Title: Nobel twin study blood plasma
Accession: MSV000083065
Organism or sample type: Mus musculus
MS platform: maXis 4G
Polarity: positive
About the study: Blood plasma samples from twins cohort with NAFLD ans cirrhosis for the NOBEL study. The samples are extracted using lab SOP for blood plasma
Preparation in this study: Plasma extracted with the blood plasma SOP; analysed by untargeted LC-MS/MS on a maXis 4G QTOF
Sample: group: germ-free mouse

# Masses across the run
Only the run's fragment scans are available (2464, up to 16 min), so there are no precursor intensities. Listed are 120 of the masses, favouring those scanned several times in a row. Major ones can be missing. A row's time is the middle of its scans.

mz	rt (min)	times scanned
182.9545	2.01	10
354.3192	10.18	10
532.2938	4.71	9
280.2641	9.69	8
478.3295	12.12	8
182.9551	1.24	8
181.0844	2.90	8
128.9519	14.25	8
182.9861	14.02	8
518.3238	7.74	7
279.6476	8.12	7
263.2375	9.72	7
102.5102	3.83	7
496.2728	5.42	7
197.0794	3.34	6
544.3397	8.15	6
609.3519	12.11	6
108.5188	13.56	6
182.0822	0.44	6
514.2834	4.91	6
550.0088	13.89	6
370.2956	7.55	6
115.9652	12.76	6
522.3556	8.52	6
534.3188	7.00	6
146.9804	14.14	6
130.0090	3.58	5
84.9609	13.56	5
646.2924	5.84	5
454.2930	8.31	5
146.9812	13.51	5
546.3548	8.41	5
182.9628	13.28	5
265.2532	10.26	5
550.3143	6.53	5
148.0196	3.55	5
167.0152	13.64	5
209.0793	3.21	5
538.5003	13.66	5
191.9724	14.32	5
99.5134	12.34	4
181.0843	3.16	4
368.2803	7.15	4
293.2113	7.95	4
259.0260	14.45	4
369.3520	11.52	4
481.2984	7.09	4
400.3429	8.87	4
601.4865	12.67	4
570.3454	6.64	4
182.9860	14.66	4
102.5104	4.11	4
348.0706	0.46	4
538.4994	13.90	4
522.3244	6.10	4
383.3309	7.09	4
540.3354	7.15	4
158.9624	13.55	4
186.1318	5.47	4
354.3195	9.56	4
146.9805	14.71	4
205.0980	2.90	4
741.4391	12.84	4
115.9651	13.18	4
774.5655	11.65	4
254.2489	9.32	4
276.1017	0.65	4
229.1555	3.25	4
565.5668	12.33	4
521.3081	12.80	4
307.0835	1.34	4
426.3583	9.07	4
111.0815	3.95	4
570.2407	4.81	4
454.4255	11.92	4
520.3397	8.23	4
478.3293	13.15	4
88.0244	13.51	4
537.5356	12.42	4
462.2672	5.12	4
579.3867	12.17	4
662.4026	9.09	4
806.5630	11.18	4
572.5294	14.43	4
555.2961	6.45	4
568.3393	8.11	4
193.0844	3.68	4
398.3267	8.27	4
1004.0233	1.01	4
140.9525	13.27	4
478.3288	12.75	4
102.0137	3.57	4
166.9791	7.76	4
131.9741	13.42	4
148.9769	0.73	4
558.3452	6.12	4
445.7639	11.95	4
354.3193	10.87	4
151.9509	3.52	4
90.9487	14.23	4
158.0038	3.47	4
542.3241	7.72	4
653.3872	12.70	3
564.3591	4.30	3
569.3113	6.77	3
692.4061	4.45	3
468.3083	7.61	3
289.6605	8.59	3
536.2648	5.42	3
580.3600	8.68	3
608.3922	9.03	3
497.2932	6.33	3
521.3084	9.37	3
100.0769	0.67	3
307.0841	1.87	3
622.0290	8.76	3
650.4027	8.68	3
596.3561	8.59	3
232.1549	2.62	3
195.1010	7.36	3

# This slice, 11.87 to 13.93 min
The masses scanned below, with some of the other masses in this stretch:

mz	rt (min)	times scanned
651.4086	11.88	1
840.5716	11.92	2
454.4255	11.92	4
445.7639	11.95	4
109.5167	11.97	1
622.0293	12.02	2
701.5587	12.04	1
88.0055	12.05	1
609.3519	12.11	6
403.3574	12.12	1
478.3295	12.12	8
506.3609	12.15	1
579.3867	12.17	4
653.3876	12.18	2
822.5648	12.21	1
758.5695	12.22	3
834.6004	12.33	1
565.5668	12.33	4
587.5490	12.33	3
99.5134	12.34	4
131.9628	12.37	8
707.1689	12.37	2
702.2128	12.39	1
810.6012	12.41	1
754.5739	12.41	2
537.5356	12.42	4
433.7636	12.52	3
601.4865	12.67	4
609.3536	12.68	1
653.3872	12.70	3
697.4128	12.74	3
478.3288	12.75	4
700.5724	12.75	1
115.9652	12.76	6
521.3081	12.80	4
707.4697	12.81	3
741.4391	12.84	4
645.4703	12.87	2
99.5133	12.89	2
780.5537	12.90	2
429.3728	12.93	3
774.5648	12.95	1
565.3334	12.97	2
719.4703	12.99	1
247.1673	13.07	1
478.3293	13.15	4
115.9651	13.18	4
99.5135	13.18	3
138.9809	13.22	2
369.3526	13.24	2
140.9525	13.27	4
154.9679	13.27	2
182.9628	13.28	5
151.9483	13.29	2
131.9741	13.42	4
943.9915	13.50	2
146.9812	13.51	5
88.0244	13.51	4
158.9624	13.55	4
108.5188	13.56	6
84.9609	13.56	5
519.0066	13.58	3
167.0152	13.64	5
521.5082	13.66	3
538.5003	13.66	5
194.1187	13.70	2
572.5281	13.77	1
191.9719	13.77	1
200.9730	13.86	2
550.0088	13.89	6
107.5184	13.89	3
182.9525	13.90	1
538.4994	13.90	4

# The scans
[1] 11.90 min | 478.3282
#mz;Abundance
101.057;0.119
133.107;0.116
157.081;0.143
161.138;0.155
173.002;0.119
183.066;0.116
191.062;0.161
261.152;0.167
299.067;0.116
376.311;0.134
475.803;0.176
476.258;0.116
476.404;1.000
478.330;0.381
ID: Tentative composition C24H49NO6P+. This scan alone may not settle the call.

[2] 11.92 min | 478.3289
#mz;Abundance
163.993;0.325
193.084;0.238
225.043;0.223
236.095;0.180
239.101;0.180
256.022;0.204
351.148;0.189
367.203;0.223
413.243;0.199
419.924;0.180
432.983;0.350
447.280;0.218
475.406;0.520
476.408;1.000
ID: Tentative composition C24H49NO6P+. This scan alone may not settle the call.

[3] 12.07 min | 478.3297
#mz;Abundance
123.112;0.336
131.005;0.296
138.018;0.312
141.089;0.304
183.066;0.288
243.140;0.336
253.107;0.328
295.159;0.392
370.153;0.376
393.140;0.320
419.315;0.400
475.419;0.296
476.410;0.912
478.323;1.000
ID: Tentative composition C24H49NO6P+. This scan alone may not settle the call.

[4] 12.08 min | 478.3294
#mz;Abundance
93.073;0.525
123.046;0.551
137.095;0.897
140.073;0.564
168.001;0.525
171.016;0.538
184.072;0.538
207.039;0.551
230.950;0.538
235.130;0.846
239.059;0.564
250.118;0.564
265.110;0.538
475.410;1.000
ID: Tentative composition C24H49NO6P+. This scan alone may not settle the call.

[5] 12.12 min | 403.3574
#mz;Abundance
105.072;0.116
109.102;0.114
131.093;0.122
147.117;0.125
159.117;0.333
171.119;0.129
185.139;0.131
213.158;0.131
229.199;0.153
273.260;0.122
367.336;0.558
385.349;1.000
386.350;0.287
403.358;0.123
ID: Composition C27H47O2+; not identified further.

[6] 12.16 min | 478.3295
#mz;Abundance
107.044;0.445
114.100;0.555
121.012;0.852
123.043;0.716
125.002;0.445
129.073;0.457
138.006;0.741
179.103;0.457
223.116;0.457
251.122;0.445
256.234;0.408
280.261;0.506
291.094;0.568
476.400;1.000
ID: Tentative composition C24H49NO6P+. This scan alone may not settle the call.

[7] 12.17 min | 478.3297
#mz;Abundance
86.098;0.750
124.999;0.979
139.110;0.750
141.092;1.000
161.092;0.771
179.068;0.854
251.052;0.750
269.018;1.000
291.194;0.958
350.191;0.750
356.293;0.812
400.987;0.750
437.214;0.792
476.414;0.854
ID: Tentative composition C24H49NO6P+. This scan alone may not settle the call.

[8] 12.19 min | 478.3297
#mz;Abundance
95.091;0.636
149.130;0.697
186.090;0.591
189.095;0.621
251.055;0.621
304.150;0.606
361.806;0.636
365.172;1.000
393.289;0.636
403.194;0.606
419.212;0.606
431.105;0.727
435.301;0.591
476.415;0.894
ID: Tentative composition C24H49NO6P+. This scan alone may not settle the call.

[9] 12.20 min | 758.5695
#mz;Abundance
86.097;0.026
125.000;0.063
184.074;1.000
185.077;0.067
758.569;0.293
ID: Tentatively the lipid PC 34:2 (C42H80NO8P, [M+H]+).
Peak assignments:
125.000 = C2H6O4P+
184.074 = C5H15NO4P+
758.569 = C42H81NO8P+ precursor

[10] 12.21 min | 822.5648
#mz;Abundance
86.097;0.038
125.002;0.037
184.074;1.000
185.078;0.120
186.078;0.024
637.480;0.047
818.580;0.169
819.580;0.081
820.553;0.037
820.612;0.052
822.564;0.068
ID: Tentative composition C46H81NO9P+. This ion alone may not settle the call.
Peak assignments:
184.074 = C5H15NO4P+
822.564 = C46H81NO9P+ precursor

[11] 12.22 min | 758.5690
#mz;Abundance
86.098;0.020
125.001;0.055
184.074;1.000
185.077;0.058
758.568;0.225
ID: Tentatively the lipid PC 34:2 (C42H80NO8P, [M+H]+).
Peak assignments:
125.001 = C2H6O4P+
184.074 = C5H15NO4P+
758.568 = C42H81NO8P+ precursor

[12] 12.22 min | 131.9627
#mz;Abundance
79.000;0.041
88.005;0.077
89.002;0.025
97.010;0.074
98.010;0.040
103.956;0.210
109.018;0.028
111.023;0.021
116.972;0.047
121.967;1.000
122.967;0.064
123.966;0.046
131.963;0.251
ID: Likely inorganic or metal-containing ion.

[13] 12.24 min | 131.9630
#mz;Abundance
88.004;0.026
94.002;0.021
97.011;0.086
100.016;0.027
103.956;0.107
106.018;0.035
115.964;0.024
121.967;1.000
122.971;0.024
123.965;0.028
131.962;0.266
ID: Likely inorganic or metal-containing ion.

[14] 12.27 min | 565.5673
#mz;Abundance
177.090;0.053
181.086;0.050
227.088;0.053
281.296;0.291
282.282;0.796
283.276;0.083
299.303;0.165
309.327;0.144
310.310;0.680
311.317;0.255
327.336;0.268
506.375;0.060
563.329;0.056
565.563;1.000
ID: Unassigned.

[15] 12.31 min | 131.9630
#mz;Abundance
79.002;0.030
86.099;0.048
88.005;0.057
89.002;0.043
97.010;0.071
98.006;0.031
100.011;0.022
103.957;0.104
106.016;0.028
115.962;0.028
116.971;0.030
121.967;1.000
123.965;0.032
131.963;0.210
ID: Likely inorganic or metal-containing ion.

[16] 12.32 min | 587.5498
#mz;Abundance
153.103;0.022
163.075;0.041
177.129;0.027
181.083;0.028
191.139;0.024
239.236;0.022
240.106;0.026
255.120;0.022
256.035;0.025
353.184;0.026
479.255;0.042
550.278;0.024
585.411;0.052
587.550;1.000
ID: Composition C36H72N2NaO2+; not identified further. This ion alone may not settle the call.

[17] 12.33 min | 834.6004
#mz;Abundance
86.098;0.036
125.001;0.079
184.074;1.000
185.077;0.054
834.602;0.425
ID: [M+H]+ of PC 40:6, C48H84NO8P.
Peak assignments:
125.001 = C2H6O4P+
184.074 = C5H15NO4P+
834.602 = C48H85NO8P+ precursor

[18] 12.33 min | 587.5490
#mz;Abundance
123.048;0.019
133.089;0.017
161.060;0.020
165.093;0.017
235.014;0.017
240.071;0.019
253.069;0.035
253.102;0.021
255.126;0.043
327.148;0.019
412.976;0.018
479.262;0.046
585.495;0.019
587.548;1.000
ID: Composition C36H72N2NaO2+; not identified further. This ion alone may not settle the call.

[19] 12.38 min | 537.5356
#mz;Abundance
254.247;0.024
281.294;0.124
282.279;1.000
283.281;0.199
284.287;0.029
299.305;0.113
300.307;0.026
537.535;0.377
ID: Tentative composition C34H69N2O2+. This scan alone may not settle the call.

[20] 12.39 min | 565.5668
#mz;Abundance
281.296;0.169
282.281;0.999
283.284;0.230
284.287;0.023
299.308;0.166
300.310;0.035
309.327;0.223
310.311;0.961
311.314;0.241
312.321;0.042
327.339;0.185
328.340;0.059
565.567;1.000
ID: Likely N-[2-(hexadecanoylamino)ethyl]octadecanamide, CCCCCCCCCCCCCCCCCC(=O)NCCNC(=O)CCCCCCCCCCCCCCC or a close isomer (C36H72N2O2, [M+H]+).
Peak assignments:
281.296 = C18H37N2+
282.281 = C18H36NO+
299.308 = C18H39N2O+
309.327 = C20H41N2+
310.311 = C20H40NO+
327.339 = C20H43N2O+
565.567 = C36H73N2O2+ precursor

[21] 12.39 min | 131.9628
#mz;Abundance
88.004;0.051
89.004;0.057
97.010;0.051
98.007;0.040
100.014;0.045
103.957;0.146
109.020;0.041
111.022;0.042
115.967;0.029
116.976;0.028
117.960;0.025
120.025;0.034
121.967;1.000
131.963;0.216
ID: Likely inorganic or metal-containing ion.

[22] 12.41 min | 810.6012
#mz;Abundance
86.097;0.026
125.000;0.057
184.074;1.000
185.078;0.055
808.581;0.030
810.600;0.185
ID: PC 38:4, C46H84NO8P, [M+H]+; phosphatidylcholine by its class-specific fragments.
Peak assignments:
125.000 = C2H6O4P+
184.074 = C5H15NO4P+
810.600 = C46H85NO8P+ precursor

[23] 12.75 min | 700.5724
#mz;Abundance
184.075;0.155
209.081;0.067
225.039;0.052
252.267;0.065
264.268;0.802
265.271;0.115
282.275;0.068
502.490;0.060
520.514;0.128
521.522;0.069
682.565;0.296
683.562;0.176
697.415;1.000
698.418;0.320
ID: HexCer 18:1;O2/16:0, C40H77NO8, [M+H]+; hexosylceramide by its class-specific fragments.
Peak assignments:
209.081 = C11H13O4+
520.514 = C34H66NO2+
682.565 = C40H76NO7+ loss of H2O

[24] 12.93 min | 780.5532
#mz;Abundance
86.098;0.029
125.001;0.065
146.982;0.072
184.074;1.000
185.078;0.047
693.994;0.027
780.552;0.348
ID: Likely formula C44H78NO8P ([M+H]+, ion C44H79NO8P+). Class: Glycerophospholipids.
Peak assignments:
125.001 = C2H6O4P+
184.074 = C5H15NO4P+
780.552 = C44H79NO8P+ precursor

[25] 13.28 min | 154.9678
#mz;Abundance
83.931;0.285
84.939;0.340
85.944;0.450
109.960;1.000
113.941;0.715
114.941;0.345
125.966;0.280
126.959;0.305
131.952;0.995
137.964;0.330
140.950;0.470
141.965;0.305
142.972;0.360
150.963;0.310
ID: Likely inorganic or metal-containing ion.

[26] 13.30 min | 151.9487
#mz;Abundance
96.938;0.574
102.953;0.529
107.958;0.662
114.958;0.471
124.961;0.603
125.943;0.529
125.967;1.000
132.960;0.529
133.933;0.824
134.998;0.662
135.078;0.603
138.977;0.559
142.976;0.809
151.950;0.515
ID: Likely inorganic or metal-containing ion.

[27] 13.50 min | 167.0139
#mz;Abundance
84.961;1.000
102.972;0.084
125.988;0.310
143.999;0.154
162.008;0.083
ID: Probably not a sample metabolite as such: manganese adduct ion, MnC6H10NO+.

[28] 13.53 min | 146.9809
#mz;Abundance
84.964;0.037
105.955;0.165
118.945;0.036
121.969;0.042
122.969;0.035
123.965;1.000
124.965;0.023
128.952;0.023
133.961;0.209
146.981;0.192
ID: Likely inorganic or metal-containing ion.

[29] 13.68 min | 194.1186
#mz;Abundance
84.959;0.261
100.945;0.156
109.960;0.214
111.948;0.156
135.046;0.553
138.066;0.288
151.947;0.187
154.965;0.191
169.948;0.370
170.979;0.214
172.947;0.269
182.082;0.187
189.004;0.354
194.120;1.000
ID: Tentative composition C11H16NO2+. This scan alone may not settle the call. Much of the strong signal is not assigned to this ion.

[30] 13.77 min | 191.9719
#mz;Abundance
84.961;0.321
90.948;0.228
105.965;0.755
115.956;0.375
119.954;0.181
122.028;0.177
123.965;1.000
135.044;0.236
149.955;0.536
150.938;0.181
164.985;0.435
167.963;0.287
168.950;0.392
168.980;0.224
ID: Likely inorganic or metal-containing ion.

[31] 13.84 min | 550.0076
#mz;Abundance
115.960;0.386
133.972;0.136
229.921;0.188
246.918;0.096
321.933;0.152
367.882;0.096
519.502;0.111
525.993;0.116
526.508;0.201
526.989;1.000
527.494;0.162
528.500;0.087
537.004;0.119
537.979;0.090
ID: Likely inorganic or metal-containing ion.

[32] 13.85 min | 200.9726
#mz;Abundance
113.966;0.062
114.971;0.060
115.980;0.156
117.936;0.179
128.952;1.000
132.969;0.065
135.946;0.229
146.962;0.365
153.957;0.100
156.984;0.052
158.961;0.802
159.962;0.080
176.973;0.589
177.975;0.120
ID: Likely inorganic or metal-containing ion.

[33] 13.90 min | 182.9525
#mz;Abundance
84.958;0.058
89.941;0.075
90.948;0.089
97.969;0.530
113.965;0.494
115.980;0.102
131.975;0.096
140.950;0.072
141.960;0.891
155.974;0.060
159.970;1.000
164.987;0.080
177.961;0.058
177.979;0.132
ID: Likely inorganic or metal-containing ion.

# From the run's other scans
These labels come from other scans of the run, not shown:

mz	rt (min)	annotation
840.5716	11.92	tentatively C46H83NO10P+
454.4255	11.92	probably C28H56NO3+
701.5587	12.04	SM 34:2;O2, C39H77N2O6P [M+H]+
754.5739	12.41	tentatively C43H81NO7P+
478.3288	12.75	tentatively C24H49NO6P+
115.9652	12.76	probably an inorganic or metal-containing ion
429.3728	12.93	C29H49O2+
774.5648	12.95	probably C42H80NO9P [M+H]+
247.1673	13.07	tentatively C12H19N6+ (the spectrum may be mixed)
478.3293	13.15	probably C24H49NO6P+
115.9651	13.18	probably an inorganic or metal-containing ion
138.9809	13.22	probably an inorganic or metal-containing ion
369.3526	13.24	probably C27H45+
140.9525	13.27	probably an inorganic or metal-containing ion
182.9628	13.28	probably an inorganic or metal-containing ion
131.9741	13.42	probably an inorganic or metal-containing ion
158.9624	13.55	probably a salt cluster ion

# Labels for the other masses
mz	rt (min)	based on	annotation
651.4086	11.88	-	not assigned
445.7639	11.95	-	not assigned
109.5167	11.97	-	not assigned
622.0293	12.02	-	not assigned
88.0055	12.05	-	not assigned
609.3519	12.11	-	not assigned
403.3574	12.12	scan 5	probably C27H47O2+
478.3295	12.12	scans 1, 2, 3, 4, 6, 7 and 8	tentatively C24H49NO6P+
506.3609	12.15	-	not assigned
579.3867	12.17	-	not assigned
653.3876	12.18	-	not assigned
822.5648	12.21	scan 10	tentatively C46H81NO9P+
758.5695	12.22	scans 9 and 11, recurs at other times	tentatively PC 34:2, C42H80NO8P [M+H]+ (perhaps background, or a peak's tail)
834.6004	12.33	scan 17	PC 40:6, C48H84NO8P [M+H]+
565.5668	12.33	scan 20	likely N-[2-(hexadecanoylamino)ethyl]octadecanamide or an isomer, C36H72N2O2 [M+H]+, usually a lab contaminant
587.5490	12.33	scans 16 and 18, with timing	probably [M+Na]+ of the molecule that gives 565.5668 (likely N-[2-(hexadecanoylamino)ethyl]octadecanamide or an isomer), usually a lab contaminant
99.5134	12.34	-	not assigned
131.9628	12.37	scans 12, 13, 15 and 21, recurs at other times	probably an inorganic or metal-containing ion (perhaps background, or a peak's tail)
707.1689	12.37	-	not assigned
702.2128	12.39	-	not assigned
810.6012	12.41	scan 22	PC 38:4, C46H84NO8P [M+H]+
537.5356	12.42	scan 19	tentatively C34H69N2O2+
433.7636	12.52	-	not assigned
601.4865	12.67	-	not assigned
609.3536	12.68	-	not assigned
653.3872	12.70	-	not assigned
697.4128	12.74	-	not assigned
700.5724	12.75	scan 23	HexCer 18:1;O2/16:0, C40H77NO8 [M+H]+
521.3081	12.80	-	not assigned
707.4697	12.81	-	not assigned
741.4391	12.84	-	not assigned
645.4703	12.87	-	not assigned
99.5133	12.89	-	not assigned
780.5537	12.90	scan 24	probably C44H78NO8P [M+H]+
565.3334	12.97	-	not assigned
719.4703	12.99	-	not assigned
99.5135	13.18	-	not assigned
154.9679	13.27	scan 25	probably an inorganic or metal-containing ion
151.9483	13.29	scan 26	probably an inorganic or metal-containing ion
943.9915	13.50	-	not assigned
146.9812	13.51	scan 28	probably an inorganic or metal-containing ion
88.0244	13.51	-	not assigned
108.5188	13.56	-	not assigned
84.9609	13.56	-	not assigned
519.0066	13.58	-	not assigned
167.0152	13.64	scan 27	probably a manganese adduct ion
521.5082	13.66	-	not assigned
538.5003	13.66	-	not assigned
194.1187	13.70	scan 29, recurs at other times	tentatively C11H16NO2+ (the spectrum may be mixed) (perhaps background, or a peak's tail)
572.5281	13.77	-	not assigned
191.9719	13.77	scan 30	probably an inorganic or metal-containing ion
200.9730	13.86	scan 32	probably an inorganic or metal-containing ion
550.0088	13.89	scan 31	probably an inorganic or metal-containing ion
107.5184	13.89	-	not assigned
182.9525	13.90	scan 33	probably an inorganic or metal-containing ion
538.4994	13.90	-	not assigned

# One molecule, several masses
- At 12.33 min, 2 masses probably come from one molecule, likely N-[2-(hexadecanoylamino)ethyl]octadecanamide or an isomer (C36H72N2O2), usually a lab contaminant: 565.5668 [M+H]+ and 587.5490 [M+Na]+.